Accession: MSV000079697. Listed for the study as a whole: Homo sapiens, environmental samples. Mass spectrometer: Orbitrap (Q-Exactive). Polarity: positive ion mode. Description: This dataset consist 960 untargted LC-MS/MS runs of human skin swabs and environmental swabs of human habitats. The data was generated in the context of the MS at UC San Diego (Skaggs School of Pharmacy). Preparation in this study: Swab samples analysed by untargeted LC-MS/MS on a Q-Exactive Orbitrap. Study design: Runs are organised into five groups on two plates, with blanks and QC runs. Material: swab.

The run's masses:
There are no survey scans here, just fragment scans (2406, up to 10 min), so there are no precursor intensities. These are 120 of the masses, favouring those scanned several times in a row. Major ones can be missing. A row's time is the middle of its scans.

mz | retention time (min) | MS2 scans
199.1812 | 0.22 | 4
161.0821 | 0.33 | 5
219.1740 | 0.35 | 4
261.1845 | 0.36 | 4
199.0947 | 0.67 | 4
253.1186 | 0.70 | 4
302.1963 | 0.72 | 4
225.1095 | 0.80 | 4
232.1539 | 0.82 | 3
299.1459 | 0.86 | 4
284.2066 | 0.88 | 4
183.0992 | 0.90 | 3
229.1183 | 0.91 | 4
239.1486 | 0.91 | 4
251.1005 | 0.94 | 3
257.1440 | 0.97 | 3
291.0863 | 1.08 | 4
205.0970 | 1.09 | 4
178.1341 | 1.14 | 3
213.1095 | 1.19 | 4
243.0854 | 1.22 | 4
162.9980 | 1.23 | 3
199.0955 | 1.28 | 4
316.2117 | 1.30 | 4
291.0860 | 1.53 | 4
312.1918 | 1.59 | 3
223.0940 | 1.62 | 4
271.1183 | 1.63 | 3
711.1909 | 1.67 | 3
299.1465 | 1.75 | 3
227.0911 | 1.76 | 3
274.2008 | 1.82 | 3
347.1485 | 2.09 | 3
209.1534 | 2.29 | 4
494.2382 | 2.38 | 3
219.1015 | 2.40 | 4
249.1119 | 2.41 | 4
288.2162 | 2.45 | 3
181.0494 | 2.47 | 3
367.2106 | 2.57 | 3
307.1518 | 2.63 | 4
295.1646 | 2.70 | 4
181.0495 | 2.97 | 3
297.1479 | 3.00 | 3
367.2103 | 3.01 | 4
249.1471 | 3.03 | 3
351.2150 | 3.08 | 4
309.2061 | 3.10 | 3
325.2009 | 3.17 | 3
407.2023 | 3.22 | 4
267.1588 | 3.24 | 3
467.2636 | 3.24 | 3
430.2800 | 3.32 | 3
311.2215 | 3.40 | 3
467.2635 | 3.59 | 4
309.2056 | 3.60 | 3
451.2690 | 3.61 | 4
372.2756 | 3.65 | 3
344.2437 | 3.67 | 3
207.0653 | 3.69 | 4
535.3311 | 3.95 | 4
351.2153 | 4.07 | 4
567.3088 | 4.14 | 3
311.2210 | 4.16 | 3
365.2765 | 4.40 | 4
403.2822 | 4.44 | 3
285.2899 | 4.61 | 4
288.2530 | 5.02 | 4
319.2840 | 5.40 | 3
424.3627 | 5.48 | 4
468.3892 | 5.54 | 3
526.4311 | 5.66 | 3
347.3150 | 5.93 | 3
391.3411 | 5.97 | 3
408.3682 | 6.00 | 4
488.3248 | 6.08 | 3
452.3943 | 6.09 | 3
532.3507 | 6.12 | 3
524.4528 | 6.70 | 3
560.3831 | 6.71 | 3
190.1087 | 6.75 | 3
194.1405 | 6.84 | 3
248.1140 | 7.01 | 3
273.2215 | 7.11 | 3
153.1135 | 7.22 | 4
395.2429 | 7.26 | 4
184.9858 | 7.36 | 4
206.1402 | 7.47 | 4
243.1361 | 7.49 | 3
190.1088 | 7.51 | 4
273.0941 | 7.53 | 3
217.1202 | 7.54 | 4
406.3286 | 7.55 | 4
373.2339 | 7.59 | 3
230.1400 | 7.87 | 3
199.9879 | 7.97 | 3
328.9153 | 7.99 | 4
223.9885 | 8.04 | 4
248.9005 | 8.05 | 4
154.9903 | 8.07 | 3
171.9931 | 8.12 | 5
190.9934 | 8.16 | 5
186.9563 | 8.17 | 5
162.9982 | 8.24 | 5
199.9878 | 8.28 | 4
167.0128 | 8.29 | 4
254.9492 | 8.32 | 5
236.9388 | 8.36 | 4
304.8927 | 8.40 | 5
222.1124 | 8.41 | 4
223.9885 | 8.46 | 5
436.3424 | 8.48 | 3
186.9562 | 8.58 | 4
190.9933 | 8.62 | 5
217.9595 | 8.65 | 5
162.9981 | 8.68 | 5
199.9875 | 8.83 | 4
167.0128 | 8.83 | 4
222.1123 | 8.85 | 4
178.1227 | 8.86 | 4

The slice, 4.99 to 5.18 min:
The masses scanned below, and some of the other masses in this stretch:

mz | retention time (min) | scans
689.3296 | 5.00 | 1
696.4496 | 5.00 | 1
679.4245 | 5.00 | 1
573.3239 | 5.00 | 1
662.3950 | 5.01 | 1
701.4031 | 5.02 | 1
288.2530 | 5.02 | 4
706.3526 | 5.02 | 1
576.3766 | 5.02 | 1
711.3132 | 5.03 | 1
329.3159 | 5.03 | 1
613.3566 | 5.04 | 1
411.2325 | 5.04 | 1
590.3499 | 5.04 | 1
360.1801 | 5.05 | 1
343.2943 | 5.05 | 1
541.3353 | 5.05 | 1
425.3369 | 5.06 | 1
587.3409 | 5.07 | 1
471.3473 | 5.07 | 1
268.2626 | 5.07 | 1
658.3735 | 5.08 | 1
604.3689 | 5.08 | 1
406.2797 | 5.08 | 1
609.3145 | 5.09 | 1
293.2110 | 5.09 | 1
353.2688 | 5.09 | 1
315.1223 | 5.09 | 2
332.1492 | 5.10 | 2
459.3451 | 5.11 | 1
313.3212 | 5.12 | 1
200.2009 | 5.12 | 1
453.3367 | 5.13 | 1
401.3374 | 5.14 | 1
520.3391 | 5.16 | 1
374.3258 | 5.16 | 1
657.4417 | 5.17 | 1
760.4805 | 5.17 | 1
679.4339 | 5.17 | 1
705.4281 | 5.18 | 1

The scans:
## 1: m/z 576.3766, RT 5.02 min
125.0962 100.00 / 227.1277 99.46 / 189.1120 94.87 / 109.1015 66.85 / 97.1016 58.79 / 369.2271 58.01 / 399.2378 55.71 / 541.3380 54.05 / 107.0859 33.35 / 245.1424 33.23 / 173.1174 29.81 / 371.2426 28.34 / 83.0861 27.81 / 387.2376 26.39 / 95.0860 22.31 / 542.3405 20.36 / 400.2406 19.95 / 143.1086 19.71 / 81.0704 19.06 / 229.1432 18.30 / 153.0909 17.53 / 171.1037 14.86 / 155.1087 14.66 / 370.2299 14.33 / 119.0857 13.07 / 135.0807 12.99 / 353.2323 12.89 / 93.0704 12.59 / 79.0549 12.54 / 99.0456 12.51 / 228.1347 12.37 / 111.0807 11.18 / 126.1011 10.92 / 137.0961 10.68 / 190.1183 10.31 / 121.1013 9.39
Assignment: Tentative composition C29H54NO10+.
Peaks: 541.3380: C29H49O9+ (loss of H2O + NH3); 399.2378: C21H35O7+; 387.2376: C20H35O7+; 371.2426: C20H35O6+; 369.2271: C20H33O6+; 353.2323: C20H33O5+; 229.1432: C12H21O4+; 227.1277: C12H19O4+; 189.1120: C9H17O4+; 173.1174: C9H17O3+; 171.1037: C12H13N+•; 153.0909: C9H13O2+; 137.0961: C9H13O+; 135.0807: C9H11O+; 125.0962: C8H13O+; 121.1013: C9H13+; 119.0857: C9H11+; 111.0807: C7H11O+; 109.1015: C8H13+; 107.0859: C8H11+; 97.1016: C7H13+; 95.0860: C7H11+; 93.0704: C7H9+; 83.0861: C6H11+; 81.0704: C6H9+; 79.0549: C6H7+

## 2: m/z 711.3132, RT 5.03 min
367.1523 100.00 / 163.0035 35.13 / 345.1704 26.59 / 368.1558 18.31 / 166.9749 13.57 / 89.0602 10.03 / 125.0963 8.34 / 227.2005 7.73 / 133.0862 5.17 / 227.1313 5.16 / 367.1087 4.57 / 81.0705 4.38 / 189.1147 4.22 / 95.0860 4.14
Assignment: Tentative composition C40H48NaO10+.
Peaks: 367.1523: C20H24NaO5+; 345.1704: C20H25O5+; 227.2005: C14H27O2+; 125.0963: C8H13O+; 95.0860: C7H11+; 81.0705: C6H9+

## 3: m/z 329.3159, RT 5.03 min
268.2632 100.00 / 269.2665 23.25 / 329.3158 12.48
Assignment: [M+H]+ of C19H40N2O2; probably N,N-dimethyl-3-(tetradecanoylamino)propan-1-amine oxide, CCCCCCCCCCCCCC(=O)NCCC[N+](C)(C)[O-] or a near isomer.
Peaks: 329.3158: C19H41N2O2+ (precursor); 268.2632: C17H34NO+ (loss of C2H7NO)

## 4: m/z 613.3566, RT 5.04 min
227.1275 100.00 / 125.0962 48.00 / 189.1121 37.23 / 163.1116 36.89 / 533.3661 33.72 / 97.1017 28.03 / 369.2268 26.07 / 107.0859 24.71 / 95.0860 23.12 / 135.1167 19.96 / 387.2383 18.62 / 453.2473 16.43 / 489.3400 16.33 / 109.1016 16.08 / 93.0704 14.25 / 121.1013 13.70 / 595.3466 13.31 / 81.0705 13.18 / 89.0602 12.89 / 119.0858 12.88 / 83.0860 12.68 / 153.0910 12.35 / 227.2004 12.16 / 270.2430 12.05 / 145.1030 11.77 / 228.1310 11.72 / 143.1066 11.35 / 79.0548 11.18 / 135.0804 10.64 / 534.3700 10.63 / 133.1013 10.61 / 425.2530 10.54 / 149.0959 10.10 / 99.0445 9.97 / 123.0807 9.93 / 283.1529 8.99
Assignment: Likely formula C32H52O11 ([M+H]+, ion C32H53O11+).
Peaks: 595.3466: C32H51O10+ (loss of H2O); 453.2473: C24H37O8+; 425.2530: C23H37O7+; 387.2383: C20H35O7+; 369.2268: C20H33O6+; 283.1529: C15H23O5+; 227.2004: C14H27O2+; 227.1275: C12H19O4+; 189.1121: C9H17O4+; 163.1116: C11H15O+; 153.0910: C9H13O2+; 149.0959: C10H13O+; 143.1066: C8H15O2+; 135.1167: C10H15+; 135.0804: C9H11O+; 133.1013: C10H13+; 125.0962: C8H13O+; 123.0807: C8H11O+; 121.1013: C9H13+; 119.0858: C9H11+; 109.1016: C8H13+; 107.0859: C8H11+; 99.0445: C5H7O2+; 97.1017: C7H13+; 95.0860: C7H11+; 93.0704: C7H9+; 89.0602: C4H9O2+; 83.0860: C6H11+; 81.0705: C6H9+; 79.0548: C6H7+

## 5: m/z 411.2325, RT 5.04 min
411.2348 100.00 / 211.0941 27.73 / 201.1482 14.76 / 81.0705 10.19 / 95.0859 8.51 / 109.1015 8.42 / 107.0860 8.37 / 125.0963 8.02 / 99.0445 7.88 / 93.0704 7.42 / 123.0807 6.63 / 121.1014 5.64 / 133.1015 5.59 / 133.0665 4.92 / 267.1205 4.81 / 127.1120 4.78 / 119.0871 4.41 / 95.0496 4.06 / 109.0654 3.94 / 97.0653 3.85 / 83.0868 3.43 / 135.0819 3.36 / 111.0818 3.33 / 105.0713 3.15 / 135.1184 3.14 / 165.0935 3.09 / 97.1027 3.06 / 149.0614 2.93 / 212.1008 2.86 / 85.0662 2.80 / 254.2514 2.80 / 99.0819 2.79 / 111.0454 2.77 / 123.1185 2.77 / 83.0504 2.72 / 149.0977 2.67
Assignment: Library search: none. Formula: undetermined. Low-mass fragments fit 133.1015 C10H13+, 127.1120 C8H15O+, 125.0963 C8H13O+, 123.0807 C8H11O+, 121.1014 C9H13+, 109.1015 C8H13+, 109.0654 C7H9O+, 107.0860 C8H11+, 99.0445 C5H7O2+, 97.0653 C6H9O+, 95.0859 C7H11+, 95.0496 C6H7O+, 93.0704 C7H9+, 81.0705 C6H9+.

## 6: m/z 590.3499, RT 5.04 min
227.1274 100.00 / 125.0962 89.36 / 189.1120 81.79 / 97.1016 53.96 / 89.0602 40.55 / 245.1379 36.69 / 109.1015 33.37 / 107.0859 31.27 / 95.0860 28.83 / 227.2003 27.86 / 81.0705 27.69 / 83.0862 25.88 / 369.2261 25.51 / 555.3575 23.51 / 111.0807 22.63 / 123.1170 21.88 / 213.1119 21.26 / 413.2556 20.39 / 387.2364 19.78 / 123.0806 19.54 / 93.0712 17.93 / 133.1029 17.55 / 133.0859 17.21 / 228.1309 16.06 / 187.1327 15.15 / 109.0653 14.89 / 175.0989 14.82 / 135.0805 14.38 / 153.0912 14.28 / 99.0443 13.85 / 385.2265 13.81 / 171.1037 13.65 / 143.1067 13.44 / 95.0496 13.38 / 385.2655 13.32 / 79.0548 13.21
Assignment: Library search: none. Formula: undetermined. Low-mass fragments fit 143.1067 C8H15O2+, 135.0805 C9H11O+, 133.0859 C6H13O3+, 125.0962 C8H13O+, 123.1170 C9H15+, 123.0806 C8H11O+, 111.0807 C7H11O+, 109.1015 C8H13+, 109.0653 C7H9O+, 107.0859 C8H11+, 99.0443 C5H7O2+, 97.1016 C7H13+, 95.0860 C7H11+, 95.0496 C6H7O+, 89.0602 C4H9O2+, 83.0862 C6H11+, 81.0705 C6H9+, 79.0548 C6H7+. Commonly read as 133.0859 (polyethylene glycol unit), 89.0602 (polyethylene glycol unit), though other structures fit.

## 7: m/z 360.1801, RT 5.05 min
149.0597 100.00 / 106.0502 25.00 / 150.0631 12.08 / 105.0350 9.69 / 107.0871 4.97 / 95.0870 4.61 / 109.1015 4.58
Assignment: Tentative composition C20H26NO5+. This scan alone may not settle the call.
Peaks: 149.0597: C9H9O2+; 109.1015: C8H13+

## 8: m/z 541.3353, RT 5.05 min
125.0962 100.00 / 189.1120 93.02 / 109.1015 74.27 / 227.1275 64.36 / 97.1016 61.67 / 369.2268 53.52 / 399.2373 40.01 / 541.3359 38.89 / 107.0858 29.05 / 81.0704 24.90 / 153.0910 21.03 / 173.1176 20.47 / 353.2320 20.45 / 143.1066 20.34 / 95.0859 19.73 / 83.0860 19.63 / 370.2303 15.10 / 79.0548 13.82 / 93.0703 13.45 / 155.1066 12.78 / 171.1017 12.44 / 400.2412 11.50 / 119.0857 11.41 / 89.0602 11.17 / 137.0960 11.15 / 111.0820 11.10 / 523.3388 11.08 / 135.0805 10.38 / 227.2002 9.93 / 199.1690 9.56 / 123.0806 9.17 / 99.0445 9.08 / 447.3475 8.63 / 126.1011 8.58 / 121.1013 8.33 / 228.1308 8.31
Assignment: Tentative composition C27H50NaO9+. The call may need more than this one scan.
Chance of each structure for C27H50O9 [M+Na]+: 0.08 CCCCCCCCC(CC(=O)O)OC(=O)CC(CCCCCCC)OC1OC(C)C(O)C(O)C1O (in silico); 0.03 CCCCCCCC(CC(=O)OC)OC(=O)CC(CCCCCCC)OC1OC(C)C(O)C(O)C1O (in silico); 0.89 none of these
Peaks: 541.3359: C27H50NaO9+ (precursor); 369.2268: C20H33O6+; 353.2320: C20H33O5+; 227.2002: C14H27O2+; 227.1275: C12H19O4+; 199.1690: C12H23O2+; 189.1120: C9H17O4+; 173.1176: C9H17O3+; 171.1017: C9H15O3+; 155.1066: C9H15O2+; 153.0910: C9H13O2+; 143.1066: C8H15O2+; 137.0960: C9H13O+; 135.0805: C9H11O+; 125.0962: C8H13O+; 123.0806: C8H11O+; 121.1013: C9H13+; 119.0857: C9H11+; 109.1015: C8H13+; 107.0858: C8H11+; 99.0445: C5H7O2+; 97.1016: C7H13+; 95.0859: C7H11+; 93.0703: C7H9+; 89.0602: C4H9O2+; 83.0860: C6H11+; 81.0704: C6H9+; 79.0548: C6H7+

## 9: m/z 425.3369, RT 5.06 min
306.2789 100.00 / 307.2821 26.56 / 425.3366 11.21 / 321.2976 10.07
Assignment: [M+H]+ of C24H44N2O4; probably CCCCCC=CCC=CCCCCCCCC(=O)NCCN(CCO)CC(=O)O or a near isomer. Likely class: Carboxylic acids and derivatives.
Peaks: 425.3366: C24H45N2O4+ (precursor); 306.2789: C20H36NO+

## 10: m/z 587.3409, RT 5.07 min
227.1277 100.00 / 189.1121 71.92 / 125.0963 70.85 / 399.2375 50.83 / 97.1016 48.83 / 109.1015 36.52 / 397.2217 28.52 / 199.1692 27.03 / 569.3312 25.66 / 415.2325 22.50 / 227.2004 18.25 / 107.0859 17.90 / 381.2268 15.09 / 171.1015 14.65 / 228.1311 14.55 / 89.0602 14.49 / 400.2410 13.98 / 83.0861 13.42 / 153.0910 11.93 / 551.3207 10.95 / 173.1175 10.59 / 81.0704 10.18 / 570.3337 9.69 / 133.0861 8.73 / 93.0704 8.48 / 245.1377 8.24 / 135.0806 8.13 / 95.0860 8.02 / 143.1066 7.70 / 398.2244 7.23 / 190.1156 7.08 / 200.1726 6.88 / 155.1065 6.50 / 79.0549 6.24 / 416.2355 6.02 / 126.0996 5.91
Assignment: Tentative composition C30H51O11+.
Peaks: 569.3312: C30H49O10+ (loss of H2O); 551.3207: C30H47O9+ (loss of 2 H2O); 415.2325: C21H35O8+; 399.2375: C21H35O7+; 397.2217: C21H33O7+; 381.2268: C21H33O6+; 245.1377: C12H21O5+; 227.2004: C14H27O2+; 227.1277: C12H19O4+; 199.1692: C12H23O2+; 189.1121: C9H17O4+; 173.1175: C9H17O3+; 171.1015: C9H15O3+; 155.1065: C9H15O2+; 153.0910: C9H13O2+; 143.1066: C8H15O2+; 135.0806: C9H11O+; 133.0861: C6H13O3+; 125.0963: C8H13O+; 109.1015: C8H13+; 107.0859: C8H11+; 97.1016: C7H13+; 95.0860: C7H11+; 93.0704: C7H9+; 89.0602: C4H9O2+; 83.0861: C6H11+; 81.0704: C6H9+; 79.0549: C6H7+

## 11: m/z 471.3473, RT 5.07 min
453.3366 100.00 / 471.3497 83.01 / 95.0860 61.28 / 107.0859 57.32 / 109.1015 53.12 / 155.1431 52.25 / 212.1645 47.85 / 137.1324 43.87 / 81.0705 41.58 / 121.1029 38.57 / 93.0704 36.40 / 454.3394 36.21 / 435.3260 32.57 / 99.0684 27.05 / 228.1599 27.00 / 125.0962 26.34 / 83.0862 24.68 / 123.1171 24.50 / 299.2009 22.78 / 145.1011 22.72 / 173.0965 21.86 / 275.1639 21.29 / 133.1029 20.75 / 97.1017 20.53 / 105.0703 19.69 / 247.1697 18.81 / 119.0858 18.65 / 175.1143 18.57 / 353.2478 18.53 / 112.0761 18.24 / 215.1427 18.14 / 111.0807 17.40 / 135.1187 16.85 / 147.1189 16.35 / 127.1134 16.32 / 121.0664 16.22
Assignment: Likely formula C30H46O4 ([M+H]+, ion C30H47O4+).
Chance of each structure for C30H46O4 [M+H]+: 0.11 CC(C)C(=O)CCC(C)C1CCC2(C)C3=C(C(=O)CC12C)C1(C)CCC(O)C(C)(C)C1CC3=O; 0.04 11-Keto-beta-boswellic acid, CC1CCC2(C)CCC3(C)C(=CC(=O)C4C5(C)CCC(O)C(C)(C(=O)O)C5CCC43C)C2C1C; 0.85 none of these
Peaks: 471.3497: C30H47O4+ (precursor); 453.3366: C30H45O3+ (loss of H2O); 435.3260: C30H43O2+ (loss of 2 H2O); 353.2478: C24H33O2+; 299.2009: C20H27O2+; 275.1639: C17H23O3+; 247.1697: C16H23O2+; 215.1427: C15H19O+; 173.0965: C12H13O+; 155.1431: C10H19O+; 145.1011: C11H13+; 137.1324: C10H17+; 125.0962: C8H13O+; 123.1171: C9H15+; 119.0858: C9H11+; 111.0807: C7H11O+; 109.1015: C8H13+; 107.0859: C8H11+; 105.0703: C8H9+; 97.1017: C7H13+; 95.0860: C7H11+; 93.0704: C7H9+; 83.0862: C6H11+; 81.0705: C6H9+

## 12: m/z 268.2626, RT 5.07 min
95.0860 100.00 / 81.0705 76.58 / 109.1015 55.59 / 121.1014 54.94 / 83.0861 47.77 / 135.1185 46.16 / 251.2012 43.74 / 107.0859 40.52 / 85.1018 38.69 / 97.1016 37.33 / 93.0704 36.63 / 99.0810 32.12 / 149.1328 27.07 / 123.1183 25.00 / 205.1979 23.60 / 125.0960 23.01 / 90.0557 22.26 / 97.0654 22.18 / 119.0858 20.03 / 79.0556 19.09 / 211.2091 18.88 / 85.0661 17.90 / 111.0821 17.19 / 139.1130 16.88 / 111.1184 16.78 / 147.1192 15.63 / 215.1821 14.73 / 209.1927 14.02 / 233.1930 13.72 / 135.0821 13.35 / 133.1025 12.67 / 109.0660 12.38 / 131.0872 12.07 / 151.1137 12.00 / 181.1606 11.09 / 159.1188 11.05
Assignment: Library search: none. Tentative formulas, best first: C17H34NO+ 0.53. Assuming C17H34NO+: fragments: 125.0960 C8H13O+, 121.1014 C9H13+, 119.0858 C9H11+, 109.1015 C8H13+, 107.0859 C8H11+, 99.0810 C6H11O+, 97.1016 C7H13+, 97.0654 C6H9O+, 95.0860 C7H11+, 93.0704 C7H9+, 85.1018 C6H13+, 83.0861 C6H11+, 81.0705 C6H9+.

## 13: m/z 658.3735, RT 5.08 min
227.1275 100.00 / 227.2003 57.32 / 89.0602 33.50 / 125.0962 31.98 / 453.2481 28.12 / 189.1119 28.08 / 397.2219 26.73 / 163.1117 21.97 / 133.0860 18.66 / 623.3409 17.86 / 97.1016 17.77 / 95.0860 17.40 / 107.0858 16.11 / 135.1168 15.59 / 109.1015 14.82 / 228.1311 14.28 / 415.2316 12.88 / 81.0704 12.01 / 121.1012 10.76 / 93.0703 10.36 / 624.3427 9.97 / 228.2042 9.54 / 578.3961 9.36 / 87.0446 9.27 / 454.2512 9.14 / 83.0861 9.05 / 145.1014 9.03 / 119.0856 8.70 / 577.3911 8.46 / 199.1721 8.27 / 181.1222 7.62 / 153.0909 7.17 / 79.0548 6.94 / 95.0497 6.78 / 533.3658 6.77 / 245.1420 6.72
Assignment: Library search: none. Formula: undetermined. Low-mass fragments fit 163.1117 C11H15O+, 145.1014 C11H13+, 135.1168 C10H15+, 133.0860 C6H13O3+, 125.0962 C8H13O+, 121.1012 C9H13+, 119.0856 C9H11+, 109.1015 C8H13+, 107.0858 C8H11+, 97.1016 C7H13+, 95.0860 C7H11+, 95.0497 C6H7O+, 93.0703 C7H9+, 89.0602 C4H9O2+, 87.0446 C4H7O2+, 83.0861 C6H11+, 81.0704 C6H9+, 79.0548 C6H7+. Commonly read as 133.0860 (polyethylene glycol unit), 89.0602 (polyethylene glycol unit), though other structures fit.

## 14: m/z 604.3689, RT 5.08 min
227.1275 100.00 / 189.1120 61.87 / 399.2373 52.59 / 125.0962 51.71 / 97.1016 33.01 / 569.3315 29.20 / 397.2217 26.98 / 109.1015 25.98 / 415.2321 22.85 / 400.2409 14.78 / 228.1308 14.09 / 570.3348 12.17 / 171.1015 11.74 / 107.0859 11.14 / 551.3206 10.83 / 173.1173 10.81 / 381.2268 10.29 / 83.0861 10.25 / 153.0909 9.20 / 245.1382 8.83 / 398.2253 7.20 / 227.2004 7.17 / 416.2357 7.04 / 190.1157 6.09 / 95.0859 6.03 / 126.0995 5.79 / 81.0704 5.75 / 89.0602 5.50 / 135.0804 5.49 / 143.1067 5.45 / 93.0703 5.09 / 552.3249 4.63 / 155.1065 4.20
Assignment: Tentative composition C30H54NO11+.
Peaks: 569.3315: C30H49O10+ (loss of H2O + NH3); 551.3206: C30H47O9+ (loss of 2 H2O + NH3); 415.2321: C21H35O8+; 399.2373: C21H35O7+; 397.2217: C21H33O7+; 381.2268: C21H33O6+; 245.1382: C12H21O5+; 227.2004: C14H27O2+; 227.1275: C12H19O4+; 189.1120: C9H17O4+; 173.1173: C9H17O3+; 171.1015: C9H15O3+; 155.1065: C9H15O2+; 153.0909: C9H13O2+; 143.1067: C8H15O2+; 135.0804: C9H11O+; 125.0962: C8H13O+; 109.1015: C8H13+; 107.0859: C8H11+; 97.1016: C7H13+; 95.0859: C7H11+; 93.0703: C7H9+; 89.0602: C4H9O2+; 83.0861: C6H11+; 81.0704: C6H9+

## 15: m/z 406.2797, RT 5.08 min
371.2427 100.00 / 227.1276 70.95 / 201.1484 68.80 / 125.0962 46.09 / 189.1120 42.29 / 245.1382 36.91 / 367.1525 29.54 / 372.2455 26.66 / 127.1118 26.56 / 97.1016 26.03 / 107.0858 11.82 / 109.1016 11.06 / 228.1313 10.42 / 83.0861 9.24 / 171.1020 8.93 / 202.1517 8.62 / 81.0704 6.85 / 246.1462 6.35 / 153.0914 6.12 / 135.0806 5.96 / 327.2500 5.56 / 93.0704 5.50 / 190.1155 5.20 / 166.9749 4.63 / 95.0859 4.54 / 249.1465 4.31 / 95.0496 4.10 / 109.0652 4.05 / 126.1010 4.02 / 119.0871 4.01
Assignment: Tentative composition C20H40NO7+.
Peaks: 371.2427: C20H35O6+ (loss of H2O + NH3); 245.1382: C12H21O5+; 201.1484: C11H21O3+; 189.1120: C9H17O4+; 171.1020: C9H15O3+; 153.0914: C9H13O2+; 135.0806: C9H11O+; 127.1118: C8H15O+; 125.0962: C8H13O+; 109.1016: C8H13+; 109.0652: C7H9O+; 107.0858: C8H11+; 97.1016: C7H13+; 95.0859: C7H11+; 95.0496: C6H7O+; 93.0704: C7H9+; 83.0861: C6H11+; 81.0704: C6H9+

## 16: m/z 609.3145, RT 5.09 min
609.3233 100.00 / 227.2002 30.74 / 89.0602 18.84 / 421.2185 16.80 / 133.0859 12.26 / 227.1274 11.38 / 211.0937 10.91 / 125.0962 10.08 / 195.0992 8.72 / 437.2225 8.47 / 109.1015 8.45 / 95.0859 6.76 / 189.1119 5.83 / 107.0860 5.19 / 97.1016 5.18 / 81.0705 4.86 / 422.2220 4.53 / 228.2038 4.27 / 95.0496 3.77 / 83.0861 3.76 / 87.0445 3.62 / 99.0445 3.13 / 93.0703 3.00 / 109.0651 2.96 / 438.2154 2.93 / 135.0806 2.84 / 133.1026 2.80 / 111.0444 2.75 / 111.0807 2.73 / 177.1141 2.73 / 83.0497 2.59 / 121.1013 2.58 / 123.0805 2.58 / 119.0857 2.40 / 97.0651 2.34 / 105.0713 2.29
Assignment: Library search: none. Tentative formulas, best first: C32H46N2NaO8+ 0.09. Low-mass fragments fit 135.0806 C9H11O+, 133.0859 C6H13O3+, 125.0962 C8H13O+, 123.0805 C8H11O+, 121.1013 C9H13+, 119.0857 C9H11+, 111.0807 C7H11O+, 111.0444 C6H7O2+, 109.1015 C8H13+, 109.0651 C7H9O+, 107.0860 C8H11+, 99.0445 C5H7O2+, 97.1016 C7H13+, 97.0651 C6H9O+, 95.0859 C7H11+, 95.0496 C6H7O+, 93.0703 C7H9+, 89.0602 C4H9O2+, 87.0445 C4H7O2+, 83.0861 C6H11+, 83.0497 C5H7O+, 81.0705 C6H9+. Commonly read as 133.0859 (polyethylene glycol unit), 89.0602 (polyethylene glycol unit), though other structures fit.

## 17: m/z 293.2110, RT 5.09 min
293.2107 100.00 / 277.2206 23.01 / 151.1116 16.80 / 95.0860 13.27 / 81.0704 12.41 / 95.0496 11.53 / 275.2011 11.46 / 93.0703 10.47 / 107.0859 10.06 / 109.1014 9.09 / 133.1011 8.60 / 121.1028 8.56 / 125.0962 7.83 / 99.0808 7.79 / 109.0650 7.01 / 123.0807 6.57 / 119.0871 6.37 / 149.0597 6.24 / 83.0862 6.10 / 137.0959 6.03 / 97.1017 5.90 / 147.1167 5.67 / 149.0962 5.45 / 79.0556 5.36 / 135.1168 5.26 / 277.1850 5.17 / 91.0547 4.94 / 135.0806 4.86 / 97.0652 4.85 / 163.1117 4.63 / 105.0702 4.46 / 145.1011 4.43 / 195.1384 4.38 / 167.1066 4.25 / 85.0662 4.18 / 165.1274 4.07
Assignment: Ion formula C18H29O3+; adduct and structure open. Likely class: Fatty Acyls.
Peaks: 293.2107: C18H29O3+ (precursor); 275.2011: C18H27O2+ (loss of H2O); 195.1384: C12H19O2+ (loss of C6H10O); 167.1066: C10H15O2+; 165.1274: C11H17O+; 163.1117: C11H15O+; 151.1116: C10H15O+; 149.0962: C10H13O+; 149.0597: C9H9O2+; 147.1167: C11H15+; 145.1011: C11H13+; 137.0959: C9H13O+; 135.1168: C10H15+; 135.0806: C9H11O+; 133.1011: C10H13+; 125.0962: C8H13O+; 123.0807: C8H11O+; 109.1014: C8H13+; 109.0650: C7H9O+; 107.0859: C8H11+; 105.0702: C8H9+; 99.0808: C6H11O+; 97.1017: C7H13+; 97.0652: C6H9O+; 95.0860: C7H11+; 95.0496: C6H7O+; 93.0703: C7H9+; 91.0547: C7H7+; 83.0862: C6H11+; 81.0704: C6H9+

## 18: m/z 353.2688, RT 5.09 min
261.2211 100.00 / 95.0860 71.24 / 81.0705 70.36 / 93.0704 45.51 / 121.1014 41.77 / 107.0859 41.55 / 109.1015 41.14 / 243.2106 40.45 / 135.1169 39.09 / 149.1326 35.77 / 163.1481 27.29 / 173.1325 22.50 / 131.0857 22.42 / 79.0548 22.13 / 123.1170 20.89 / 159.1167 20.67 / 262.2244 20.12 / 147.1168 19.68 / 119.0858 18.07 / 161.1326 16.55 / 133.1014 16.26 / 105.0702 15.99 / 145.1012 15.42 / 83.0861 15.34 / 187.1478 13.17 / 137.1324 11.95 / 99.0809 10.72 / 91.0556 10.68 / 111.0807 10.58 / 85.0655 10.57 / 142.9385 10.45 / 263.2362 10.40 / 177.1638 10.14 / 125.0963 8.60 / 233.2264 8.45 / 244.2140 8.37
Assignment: A weak lead: MG 18:3, C21H36O4, [M+H]+.
Peaks: 263.2362: C18H31O+ (loss of C3H6O3); 261.2211: C18H29O+ (loss of C3H8O3); 243.2106: C18H27+; 233.2264: C17H29+; 187.1478: C14H19+; 177.1638: C13H21+; 173.1325: C13H17+; 163.1481: C12H19+; 161.1326: C12H17+; 159.1167: C12H15+; 149.1326: C11H17+; 147.1168: C11H15+; 145.1012: C11H13+; 137.1324: C10H17+; 135.1169: C10H15+; 133.1014: C10H13+; 131.0857: C10H11+; 125.0963: C8H13O+; 123.1170: C9H15+; 121.1014: C9H13+; 119.0858: C9H11+; 111.0807: C7H11O+; 109.1015: C8H13+; 107.0859: C8H11+; 105.0702: C8H9+; 99.0809: C6H11O+; 95.0860: C7H11+; 93.0704: C7H9+; 85.0655: C5H9O+; 83.0861: C6H11+; 81.0705: C6H9+; 79.0548: C6H7+

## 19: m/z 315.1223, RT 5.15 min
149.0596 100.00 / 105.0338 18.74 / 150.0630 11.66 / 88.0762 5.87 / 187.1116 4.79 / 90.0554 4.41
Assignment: [M+H]+ of C18H18O5; probably Diethylene glycol dibenzoate, O=C(OCCOCCOC(=O)c1ccccc1)c1ccccc1 or a near isomer.
Chance of each structure for C18H18O5 [M+H]+: 0.42 Diethylene glycol dibenzoate, O=C(OCCOCCOC(=O)c1ccccc1)c1ccccc1; 0.58 none of these
Peaks: 187.1116: C13H15O+; 149.0596: C9H9O2+; 105.0338: C7H5O+

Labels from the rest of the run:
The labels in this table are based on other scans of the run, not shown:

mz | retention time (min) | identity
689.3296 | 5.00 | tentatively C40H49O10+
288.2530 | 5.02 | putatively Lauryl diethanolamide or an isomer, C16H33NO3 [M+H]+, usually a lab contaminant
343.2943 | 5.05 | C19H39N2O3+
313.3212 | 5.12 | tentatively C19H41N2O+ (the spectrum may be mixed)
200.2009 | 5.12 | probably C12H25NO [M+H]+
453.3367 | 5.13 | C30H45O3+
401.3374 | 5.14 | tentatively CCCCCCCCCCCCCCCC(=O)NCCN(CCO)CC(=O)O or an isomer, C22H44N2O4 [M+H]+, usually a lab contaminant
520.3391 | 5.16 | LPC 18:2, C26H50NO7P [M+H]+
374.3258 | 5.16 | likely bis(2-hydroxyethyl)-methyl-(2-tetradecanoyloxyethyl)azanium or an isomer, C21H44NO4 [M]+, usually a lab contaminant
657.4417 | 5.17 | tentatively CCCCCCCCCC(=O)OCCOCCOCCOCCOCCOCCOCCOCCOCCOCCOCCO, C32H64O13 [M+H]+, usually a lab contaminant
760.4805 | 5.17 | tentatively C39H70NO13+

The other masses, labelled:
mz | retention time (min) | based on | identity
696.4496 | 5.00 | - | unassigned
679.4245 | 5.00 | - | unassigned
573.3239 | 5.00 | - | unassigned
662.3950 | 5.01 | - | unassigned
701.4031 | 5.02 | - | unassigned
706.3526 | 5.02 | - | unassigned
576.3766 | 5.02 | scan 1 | tentatively C29H54NO10+
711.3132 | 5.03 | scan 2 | tentatively C40H48NaO10+
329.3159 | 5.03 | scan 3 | likely N,N-dimethyl-3-(tetradecanoylamino)propan-1-amine oxide or an isomer, C19H40N2O2 [M+H]+, usually a lab contaminant
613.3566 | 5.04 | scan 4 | probably C32H52O11 [M+H]+
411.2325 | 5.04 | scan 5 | unassigned
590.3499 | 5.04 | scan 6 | unassigned
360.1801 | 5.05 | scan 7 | tentatively C20H26NO5+
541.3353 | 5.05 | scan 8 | tentatively C27H50NaO9+
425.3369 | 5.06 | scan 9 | likely CCCCCC=CCC=CCCCCCCCC(=O)NCCN(CCO)CC(=O)O or an isomer, C24H44N2O4 [M+H]+
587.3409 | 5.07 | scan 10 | tentatively C30H51O11+
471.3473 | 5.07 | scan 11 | probably C30H46O4 [M+H]+
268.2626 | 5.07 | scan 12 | unassigned
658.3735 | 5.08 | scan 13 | unassigned
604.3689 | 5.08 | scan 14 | tentatively C30H54NO11+
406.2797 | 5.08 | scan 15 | tentatively C20H40NO7+
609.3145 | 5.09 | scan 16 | unassigned
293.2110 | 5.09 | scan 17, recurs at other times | C18H29O3+ (perhaps background, or a peak's tail)
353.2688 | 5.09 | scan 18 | tentatively MG 18:3, C21H36O4 [M+H]+
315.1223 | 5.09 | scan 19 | likely Diethylene glycol dibenzoate or an isomer, C18H18O5 [M+H]+, usually a lab contaminant
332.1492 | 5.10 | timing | probably [M+NH4]+ of the molecule that gives 315.1223 (likely Diethylene glycol dibenzoate or an isomer), usually a lab contaminant
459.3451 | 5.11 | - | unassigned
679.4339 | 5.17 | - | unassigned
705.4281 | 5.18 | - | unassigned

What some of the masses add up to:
- At 5.09 min, 2 masses probably come from one molecule, likely Diethylene glycol dibenzoate or an isomer (C18H18O5), usually a lab contaminant: 315.1223 [M+H]+ and 332.1492 [M+NH4]+.